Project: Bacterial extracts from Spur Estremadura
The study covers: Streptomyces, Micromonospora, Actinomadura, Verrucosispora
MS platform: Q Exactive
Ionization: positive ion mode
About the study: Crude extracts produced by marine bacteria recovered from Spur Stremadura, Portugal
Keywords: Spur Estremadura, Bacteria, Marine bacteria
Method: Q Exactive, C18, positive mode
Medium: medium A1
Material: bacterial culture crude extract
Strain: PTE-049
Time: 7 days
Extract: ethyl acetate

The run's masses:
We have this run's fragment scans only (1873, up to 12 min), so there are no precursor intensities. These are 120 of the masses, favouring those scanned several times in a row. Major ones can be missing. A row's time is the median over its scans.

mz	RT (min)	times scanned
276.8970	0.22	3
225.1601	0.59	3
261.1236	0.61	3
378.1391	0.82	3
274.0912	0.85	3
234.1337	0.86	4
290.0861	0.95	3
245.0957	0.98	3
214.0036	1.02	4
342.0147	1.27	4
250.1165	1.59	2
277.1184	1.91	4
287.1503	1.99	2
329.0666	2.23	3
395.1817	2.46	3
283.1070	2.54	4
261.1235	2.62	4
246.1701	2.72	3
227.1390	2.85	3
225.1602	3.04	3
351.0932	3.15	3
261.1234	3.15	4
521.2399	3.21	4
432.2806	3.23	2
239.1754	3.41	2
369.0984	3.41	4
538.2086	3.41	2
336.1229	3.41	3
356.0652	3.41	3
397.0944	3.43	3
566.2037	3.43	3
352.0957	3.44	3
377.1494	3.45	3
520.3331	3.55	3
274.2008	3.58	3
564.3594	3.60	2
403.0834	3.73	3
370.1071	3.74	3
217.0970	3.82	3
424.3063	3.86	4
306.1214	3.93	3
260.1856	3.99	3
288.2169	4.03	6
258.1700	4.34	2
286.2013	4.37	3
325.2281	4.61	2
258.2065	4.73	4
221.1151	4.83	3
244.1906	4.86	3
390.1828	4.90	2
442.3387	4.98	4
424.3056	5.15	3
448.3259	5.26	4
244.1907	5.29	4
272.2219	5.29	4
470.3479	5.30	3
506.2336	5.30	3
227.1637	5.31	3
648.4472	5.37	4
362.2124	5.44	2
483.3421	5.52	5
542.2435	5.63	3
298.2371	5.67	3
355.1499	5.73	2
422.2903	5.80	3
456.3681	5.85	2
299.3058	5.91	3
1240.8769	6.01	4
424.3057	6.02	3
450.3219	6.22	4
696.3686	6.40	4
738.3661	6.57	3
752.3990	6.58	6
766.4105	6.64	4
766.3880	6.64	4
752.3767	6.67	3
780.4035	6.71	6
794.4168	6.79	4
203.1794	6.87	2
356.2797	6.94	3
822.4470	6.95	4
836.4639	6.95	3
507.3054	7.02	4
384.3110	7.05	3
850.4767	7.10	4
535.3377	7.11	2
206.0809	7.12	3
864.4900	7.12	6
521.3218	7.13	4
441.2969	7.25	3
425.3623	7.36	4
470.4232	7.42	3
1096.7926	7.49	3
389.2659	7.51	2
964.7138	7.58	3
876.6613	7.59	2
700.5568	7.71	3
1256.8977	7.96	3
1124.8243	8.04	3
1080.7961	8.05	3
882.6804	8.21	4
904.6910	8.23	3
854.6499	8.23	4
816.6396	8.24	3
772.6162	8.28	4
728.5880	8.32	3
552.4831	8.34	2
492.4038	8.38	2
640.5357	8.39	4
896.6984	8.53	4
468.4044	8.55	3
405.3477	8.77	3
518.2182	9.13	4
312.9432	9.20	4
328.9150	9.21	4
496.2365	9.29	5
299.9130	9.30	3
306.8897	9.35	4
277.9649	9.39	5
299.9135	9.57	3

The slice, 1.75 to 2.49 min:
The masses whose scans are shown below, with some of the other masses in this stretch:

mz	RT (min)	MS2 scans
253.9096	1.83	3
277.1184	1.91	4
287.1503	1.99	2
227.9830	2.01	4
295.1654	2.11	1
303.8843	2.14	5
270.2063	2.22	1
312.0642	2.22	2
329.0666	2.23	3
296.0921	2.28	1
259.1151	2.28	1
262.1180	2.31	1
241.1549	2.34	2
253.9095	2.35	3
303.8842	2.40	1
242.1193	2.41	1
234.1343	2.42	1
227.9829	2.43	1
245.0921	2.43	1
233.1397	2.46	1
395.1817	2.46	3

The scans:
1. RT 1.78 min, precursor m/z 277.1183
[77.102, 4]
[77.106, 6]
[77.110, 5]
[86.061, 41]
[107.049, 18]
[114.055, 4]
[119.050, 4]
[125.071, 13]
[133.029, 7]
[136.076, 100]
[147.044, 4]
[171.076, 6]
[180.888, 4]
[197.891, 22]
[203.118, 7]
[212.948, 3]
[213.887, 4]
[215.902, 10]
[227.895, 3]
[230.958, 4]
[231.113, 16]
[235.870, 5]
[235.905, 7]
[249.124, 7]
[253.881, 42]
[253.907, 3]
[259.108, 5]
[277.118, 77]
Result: Fragment formulas: 231.113 C13H15N2O2+, 136.076 C8H10NO+, 107.049 C7H7O+, 86.061 C4H8NO+. Tentatively cyclo(3-Hydroxy-Pro-Tyr), O=C1NC(Cc2ccc(O)cc2)C(=O)N2CC(O)CC12 or a related isomer (C14H16N2O4, [M+H]+). Likely class: Carboxylic acids and derivatives.

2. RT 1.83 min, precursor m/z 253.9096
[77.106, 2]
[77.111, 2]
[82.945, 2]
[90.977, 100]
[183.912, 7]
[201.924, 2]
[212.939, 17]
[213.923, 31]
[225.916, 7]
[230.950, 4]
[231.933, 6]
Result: Reads as inorganic or metal-containing ion.

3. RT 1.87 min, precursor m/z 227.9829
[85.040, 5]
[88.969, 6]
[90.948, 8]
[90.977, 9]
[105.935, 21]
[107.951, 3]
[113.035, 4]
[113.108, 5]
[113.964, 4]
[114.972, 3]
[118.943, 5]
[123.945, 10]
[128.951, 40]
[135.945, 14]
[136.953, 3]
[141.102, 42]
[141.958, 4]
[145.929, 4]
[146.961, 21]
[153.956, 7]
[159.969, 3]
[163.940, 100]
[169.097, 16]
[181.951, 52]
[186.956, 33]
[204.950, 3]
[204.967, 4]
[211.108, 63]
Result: Reads as inorganic or metal-containing ion.

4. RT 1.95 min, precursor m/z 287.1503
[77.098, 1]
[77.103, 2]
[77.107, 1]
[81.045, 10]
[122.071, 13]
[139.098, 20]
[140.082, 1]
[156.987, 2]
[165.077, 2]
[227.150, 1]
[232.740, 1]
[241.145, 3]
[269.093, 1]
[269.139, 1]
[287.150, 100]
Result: Peaks explained: 139.098 C6H11N4+, 122.071 C6H8N3+, 81.045 C4H5N2+. C15H19N4O2+; most likely C15H18N4O2 as [M+H]+. No structure assigned.
Candidates for C15H18N4O2 [M+H]+, with the chance of each:
- Cc1ncc(CNC(=O)C(O)Cc2ccccc2)c(N)n1 (in silico): 23%
- something else: 77%

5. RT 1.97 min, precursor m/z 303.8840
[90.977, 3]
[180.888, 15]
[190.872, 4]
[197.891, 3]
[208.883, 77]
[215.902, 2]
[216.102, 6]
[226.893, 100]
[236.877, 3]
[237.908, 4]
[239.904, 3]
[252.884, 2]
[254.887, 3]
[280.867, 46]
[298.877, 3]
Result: Reads as inorganic or metal-containing ion.

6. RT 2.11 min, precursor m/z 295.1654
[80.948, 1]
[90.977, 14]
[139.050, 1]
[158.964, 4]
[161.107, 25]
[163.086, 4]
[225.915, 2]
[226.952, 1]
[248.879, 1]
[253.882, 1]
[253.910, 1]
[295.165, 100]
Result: Tentative composition C15H23N2O4+. The call may need more than this one scan.

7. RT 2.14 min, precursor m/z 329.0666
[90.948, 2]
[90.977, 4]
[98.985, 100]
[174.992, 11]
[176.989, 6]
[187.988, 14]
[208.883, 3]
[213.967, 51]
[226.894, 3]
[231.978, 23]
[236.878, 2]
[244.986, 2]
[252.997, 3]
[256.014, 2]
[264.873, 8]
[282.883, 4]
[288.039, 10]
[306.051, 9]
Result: Reads as inorganic or metal-containing ion.

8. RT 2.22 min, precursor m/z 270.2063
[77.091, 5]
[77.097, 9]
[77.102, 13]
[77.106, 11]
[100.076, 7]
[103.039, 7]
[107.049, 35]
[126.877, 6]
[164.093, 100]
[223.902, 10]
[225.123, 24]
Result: Fragments with one fitting formula: 103.039 C4H7O3+, 100.076 C5H10NO+.

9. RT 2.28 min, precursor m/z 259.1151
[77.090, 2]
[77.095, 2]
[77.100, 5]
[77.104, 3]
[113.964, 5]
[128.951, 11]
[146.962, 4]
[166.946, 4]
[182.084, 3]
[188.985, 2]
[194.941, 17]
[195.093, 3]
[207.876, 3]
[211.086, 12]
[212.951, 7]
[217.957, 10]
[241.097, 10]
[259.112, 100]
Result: Reads as calcium adduct ion (CaC10H23N2OS+).

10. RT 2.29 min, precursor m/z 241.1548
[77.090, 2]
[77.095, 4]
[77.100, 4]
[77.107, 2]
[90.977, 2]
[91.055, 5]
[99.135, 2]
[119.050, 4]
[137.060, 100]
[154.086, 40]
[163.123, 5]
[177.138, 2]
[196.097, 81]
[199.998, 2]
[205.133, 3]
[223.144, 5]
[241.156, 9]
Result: Assigned product ions: 223.144 C12H19N2O2+, 196.097 C10H14NO3+, 163.123 C10H15N2+, 154.086 C8H12NO2+, 137.060 C8H9O2+, 91.055 C7H7+. C12H21N2O3+; most likely C12H17NO3 as [M+NH4]+. No structure assigned. Likely class: Phenols.
Candidates for C12H17NO3 [M+NH4]+, with the chance of each:
- N-[2-(3,4-dihydroxyphenyl)ethyl]butanamide, CCCC(=O)NCCc1ccc(O)c(O)c1 (in silico): 21%
- something else: 79%

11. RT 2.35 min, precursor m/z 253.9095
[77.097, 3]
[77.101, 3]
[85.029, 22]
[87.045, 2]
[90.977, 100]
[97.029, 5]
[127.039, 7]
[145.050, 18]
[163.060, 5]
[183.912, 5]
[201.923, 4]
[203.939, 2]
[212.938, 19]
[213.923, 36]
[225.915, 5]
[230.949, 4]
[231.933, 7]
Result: Reads as inorganic or metal-containing ion.

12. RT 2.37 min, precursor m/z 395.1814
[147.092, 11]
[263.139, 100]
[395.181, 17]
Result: Assigned ions: 263.139 C14H19N2O3+, 147.092 C9H11N2+. Tentative composition C19H27N2O7+.

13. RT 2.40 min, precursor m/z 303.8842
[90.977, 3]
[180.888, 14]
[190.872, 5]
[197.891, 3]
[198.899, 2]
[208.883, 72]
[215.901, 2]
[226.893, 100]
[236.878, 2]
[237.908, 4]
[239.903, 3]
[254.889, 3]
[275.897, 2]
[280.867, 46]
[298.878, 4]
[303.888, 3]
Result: Reads as inorganic or metal-containing ion.

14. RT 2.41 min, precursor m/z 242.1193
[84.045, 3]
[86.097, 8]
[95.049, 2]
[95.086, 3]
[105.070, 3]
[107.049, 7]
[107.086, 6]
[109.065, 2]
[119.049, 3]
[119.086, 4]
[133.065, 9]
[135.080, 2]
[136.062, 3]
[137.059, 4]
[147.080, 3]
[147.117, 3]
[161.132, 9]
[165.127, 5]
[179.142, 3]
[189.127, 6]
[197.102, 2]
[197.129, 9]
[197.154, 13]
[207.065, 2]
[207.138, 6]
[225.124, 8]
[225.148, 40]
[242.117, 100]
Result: Fragments with one fitting formula: 161.132 C12H17+, 119.086 C9H11+, 107.086 C8H11+, 107.049 C7H7O+, 86.097 C5H12N+.

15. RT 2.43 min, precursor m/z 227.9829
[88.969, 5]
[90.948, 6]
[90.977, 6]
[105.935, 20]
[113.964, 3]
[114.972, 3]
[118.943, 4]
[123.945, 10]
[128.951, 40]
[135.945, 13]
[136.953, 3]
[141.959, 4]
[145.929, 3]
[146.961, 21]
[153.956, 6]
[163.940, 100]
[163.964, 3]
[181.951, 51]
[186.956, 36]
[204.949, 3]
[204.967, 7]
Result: Reads as inorganic or metal-containing ion.

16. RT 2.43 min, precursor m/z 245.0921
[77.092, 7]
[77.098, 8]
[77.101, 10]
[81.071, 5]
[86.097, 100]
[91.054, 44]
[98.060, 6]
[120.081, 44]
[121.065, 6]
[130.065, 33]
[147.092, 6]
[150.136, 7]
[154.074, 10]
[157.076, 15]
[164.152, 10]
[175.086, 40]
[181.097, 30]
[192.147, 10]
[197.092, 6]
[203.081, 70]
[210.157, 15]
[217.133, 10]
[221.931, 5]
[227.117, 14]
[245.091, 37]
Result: Peaks explained: 203.081 C11H11N2O2+, 175.086 C10H11N2O+, 120.081 C8H10N+, 91.054 C7H7+. Tentative composition C13H13N2O3+.
Candidates, with the chance of each:
- O=C(O)CC1NC(=O)C(Cc2ccccc2)NC1=O as [M+H-H2O]+: 25%
- 1-acetyl-3-benzylidenepiperazine-2,5-dione, CC(=O)N1CC(=O)NC(=Cc2ccccc2)C1=O as [M+H]+: 4%
- something else: 71%

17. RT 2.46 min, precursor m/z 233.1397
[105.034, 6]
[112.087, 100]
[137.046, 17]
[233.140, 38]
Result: C12H17N4O+; most likely C12H16N4O as [M+H]+. No structure assigned.

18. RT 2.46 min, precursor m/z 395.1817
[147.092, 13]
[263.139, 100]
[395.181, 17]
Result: Assigned product ions: 263.139 C14H19N2O3+, 147.092 C9H11N2+. Tentative composition C19H27N2O7+.

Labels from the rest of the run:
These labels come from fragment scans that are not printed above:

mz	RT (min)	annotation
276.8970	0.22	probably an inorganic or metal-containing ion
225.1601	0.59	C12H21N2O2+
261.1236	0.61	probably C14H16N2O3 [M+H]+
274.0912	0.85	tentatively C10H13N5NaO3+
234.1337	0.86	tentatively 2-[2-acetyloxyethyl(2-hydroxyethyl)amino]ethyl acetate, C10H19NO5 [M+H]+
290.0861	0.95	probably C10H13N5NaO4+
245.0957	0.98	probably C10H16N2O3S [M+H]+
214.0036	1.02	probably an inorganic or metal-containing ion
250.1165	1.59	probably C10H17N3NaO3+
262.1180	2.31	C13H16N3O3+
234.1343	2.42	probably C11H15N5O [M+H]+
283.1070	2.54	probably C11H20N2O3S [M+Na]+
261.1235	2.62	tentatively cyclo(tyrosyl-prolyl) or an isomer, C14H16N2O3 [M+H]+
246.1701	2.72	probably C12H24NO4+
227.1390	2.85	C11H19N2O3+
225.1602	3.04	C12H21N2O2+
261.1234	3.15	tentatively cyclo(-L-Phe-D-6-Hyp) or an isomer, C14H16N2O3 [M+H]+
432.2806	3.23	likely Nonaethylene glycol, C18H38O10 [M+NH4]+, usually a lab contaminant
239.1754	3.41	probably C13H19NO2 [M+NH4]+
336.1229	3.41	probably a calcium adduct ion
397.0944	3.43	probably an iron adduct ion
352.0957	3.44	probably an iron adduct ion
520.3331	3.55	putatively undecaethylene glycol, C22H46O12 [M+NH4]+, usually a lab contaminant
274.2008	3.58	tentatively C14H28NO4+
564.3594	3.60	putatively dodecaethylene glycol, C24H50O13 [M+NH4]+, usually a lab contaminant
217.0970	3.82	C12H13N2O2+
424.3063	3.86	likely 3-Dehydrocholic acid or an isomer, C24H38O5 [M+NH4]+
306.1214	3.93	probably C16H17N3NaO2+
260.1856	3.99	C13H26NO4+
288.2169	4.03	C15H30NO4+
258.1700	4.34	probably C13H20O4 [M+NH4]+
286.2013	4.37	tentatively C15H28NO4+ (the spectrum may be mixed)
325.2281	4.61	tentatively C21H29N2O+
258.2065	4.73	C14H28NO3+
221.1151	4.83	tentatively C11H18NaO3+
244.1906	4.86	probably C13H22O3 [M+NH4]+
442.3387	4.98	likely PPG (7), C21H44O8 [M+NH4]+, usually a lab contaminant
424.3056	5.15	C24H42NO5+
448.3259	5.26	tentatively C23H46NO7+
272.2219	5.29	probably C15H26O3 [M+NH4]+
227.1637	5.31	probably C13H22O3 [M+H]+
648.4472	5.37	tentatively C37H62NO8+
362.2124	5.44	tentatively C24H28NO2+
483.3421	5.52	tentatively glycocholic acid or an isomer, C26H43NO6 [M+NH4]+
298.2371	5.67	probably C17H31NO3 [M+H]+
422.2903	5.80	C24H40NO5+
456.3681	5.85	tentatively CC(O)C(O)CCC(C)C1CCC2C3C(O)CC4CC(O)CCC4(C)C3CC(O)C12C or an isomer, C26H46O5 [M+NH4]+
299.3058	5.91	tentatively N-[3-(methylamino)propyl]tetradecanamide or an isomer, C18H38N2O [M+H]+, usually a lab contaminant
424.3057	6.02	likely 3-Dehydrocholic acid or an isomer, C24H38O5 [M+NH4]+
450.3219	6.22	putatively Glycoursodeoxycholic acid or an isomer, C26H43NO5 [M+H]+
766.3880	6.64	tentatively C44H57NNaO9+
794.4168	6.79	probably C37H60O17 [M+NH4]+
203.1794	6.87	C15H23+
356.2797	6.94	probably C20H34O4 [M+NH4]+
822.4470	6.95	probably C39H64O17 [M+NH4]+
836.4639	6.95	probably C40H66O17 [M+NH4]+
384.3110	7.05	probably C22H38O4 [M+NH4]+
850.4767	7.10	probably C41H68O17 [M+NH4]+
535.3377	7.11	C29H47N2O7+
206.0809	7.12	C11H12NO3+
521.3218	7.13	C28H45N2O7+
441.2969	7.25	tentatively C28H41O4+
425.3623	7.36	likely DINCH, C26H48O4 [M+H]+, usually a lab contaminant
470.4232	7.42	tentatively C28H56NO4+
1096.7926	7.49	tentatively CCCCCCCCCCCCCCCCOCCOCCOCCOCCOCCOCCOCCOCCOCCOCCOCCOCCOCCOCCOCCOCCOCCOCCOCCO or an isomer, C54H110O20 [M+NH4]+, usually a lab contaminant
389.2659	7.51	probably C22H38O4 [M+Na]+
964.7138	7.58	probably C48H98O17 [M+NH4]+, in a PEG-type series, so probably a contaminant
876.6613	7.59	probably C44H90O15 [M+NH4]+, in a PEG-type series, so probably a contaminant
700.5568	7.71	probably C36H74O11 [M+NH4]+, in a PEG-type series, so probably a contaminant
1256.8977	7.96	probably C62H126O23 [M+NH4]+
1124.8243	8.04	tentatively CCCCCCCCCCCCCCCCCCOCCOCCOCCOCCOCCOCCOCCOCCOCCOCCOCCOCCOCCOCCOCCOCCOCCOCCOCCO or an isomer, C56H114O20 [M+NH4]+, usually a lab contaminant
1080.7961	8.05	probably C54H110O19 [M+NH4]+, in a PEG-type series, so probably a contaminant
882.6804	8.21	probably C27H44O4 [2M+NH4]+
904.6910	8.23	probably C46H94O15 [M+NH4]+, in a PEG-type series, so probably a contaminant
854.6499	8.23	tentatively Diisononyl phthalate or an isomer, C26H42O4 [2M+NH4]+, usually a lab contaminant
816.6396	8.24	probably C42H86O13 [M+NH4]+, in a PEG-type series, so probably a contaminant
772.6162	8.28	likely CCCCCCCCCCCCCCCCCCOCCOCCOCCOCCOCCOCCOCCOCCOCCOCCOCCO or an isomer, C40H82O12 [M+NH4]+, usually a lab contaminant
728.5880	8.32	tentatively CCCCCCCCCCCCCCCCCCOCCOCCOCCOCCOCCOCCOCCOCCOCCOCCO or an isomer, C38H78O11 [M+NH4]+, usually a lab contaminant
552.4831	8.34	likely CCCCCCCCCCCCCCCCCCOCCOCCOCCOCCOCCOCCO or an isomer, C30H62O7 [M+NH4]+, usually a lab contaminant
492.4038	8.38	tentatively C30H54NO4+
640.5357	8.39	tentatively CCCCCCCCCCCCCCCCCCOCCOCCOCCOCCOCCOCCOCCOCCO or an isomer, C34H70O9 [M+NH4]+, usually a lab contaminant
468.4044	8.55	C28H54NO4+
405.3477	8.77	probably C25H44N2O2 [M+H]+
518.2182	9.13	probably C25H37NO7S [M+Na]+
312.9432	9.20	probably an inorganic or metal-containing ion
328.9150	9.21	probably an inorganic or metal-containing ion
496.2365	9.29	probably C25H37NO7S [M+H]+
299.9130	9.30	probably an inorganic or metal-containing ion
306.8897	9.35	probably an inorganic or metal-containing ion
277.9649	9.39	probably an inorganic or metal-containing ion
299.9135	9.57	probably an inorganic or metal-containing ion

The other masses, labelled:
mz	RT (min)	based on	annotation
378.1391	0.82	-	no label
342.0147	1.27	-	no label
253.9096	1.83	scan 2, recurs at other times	probably an inorganic or metal-containing ion (perhaps background, or a peak's tail)
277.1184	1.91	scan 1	tentatively cyclo(3-Hydroxy-Pro-Tyr) or an isomer, C14H16N2O4 [M+H]+
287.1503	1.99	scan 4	probably C15H18N4O2 [M+H]+
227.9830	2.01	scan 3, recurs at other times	probably an inorganic or metal-containing ion (perhaps background, or a peak's tail)
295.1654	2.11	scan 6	tentatively C15H23N2O4+
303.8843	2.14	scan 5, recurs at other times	probably an inorganic or metal-containing ion (perhaps background, or a peak's tail)
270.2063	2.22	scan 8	no label
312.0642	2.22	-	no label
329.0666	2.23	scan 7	probably an inorganic or metal-containing ion
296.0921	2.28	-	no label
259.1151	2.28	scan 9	probably a calcium adduct ion
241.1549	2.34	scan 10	probably C12H17NO3 [M+NH4]+
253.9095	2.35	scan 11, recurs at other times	probably an inorganic or metal-containing ion (perhaps background, or a peak's tail)
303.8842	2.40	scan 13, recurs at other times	probably an inorganic or metal-containing ion (perhaps background, or a peak's tail)
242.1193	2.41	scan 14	no label
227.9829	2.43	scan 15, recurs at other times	probably an inorganic or metal-containing ion (perhaps background, or a peak's tail)
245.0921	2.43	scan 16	tentatively C13H13N2O3+
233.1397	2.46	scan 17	probably C12H16N4O [M+H]+
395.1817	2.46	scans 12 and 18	tentatively C19H27N2O7+
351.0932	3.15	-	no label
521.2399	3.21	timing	probably [2M+H]+ of the molecule that gives 261.1234 (tentatively cyclo(-L-Phe-D-6-Hyp) or an isomer)
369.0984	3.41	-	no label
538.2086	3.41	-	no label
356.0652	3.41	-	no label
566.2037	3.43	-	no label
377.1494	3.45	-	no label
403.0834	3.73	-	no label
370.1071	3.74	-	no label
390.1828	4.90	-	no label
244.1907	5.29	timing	probably [M+NH4]+ of the molecule that gives 227.1637 (C13H22O3)
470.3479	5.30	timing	probably [2M+NH4]+ of the molecule that gives 227.1637 (C13H22O3)
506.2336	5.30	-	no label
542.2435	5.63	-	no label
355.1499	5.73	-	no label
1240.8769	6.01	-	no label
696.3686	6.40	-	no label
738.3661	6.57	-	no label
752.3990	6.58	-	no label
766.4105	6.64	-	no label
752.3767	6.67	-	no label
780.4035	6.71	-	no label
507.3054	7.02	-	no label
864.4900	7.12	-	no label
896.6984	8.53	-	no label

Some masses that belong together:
- At 3.15 min, 2 masses probably come from one molecule, tentatively cyclo(-L-Phe-D-6-Hyp) or an isomer (C14H16N2O3): 261.1234 [M+H]+ and 521.2399 [2M+H]+.
- At 5.31 min, 3 masses probably come from one molecule, C13H22O3: 227.1637 [M+H]+, 244.1907 [M+NH4]+ and 470.3479 [2M+NH4]+.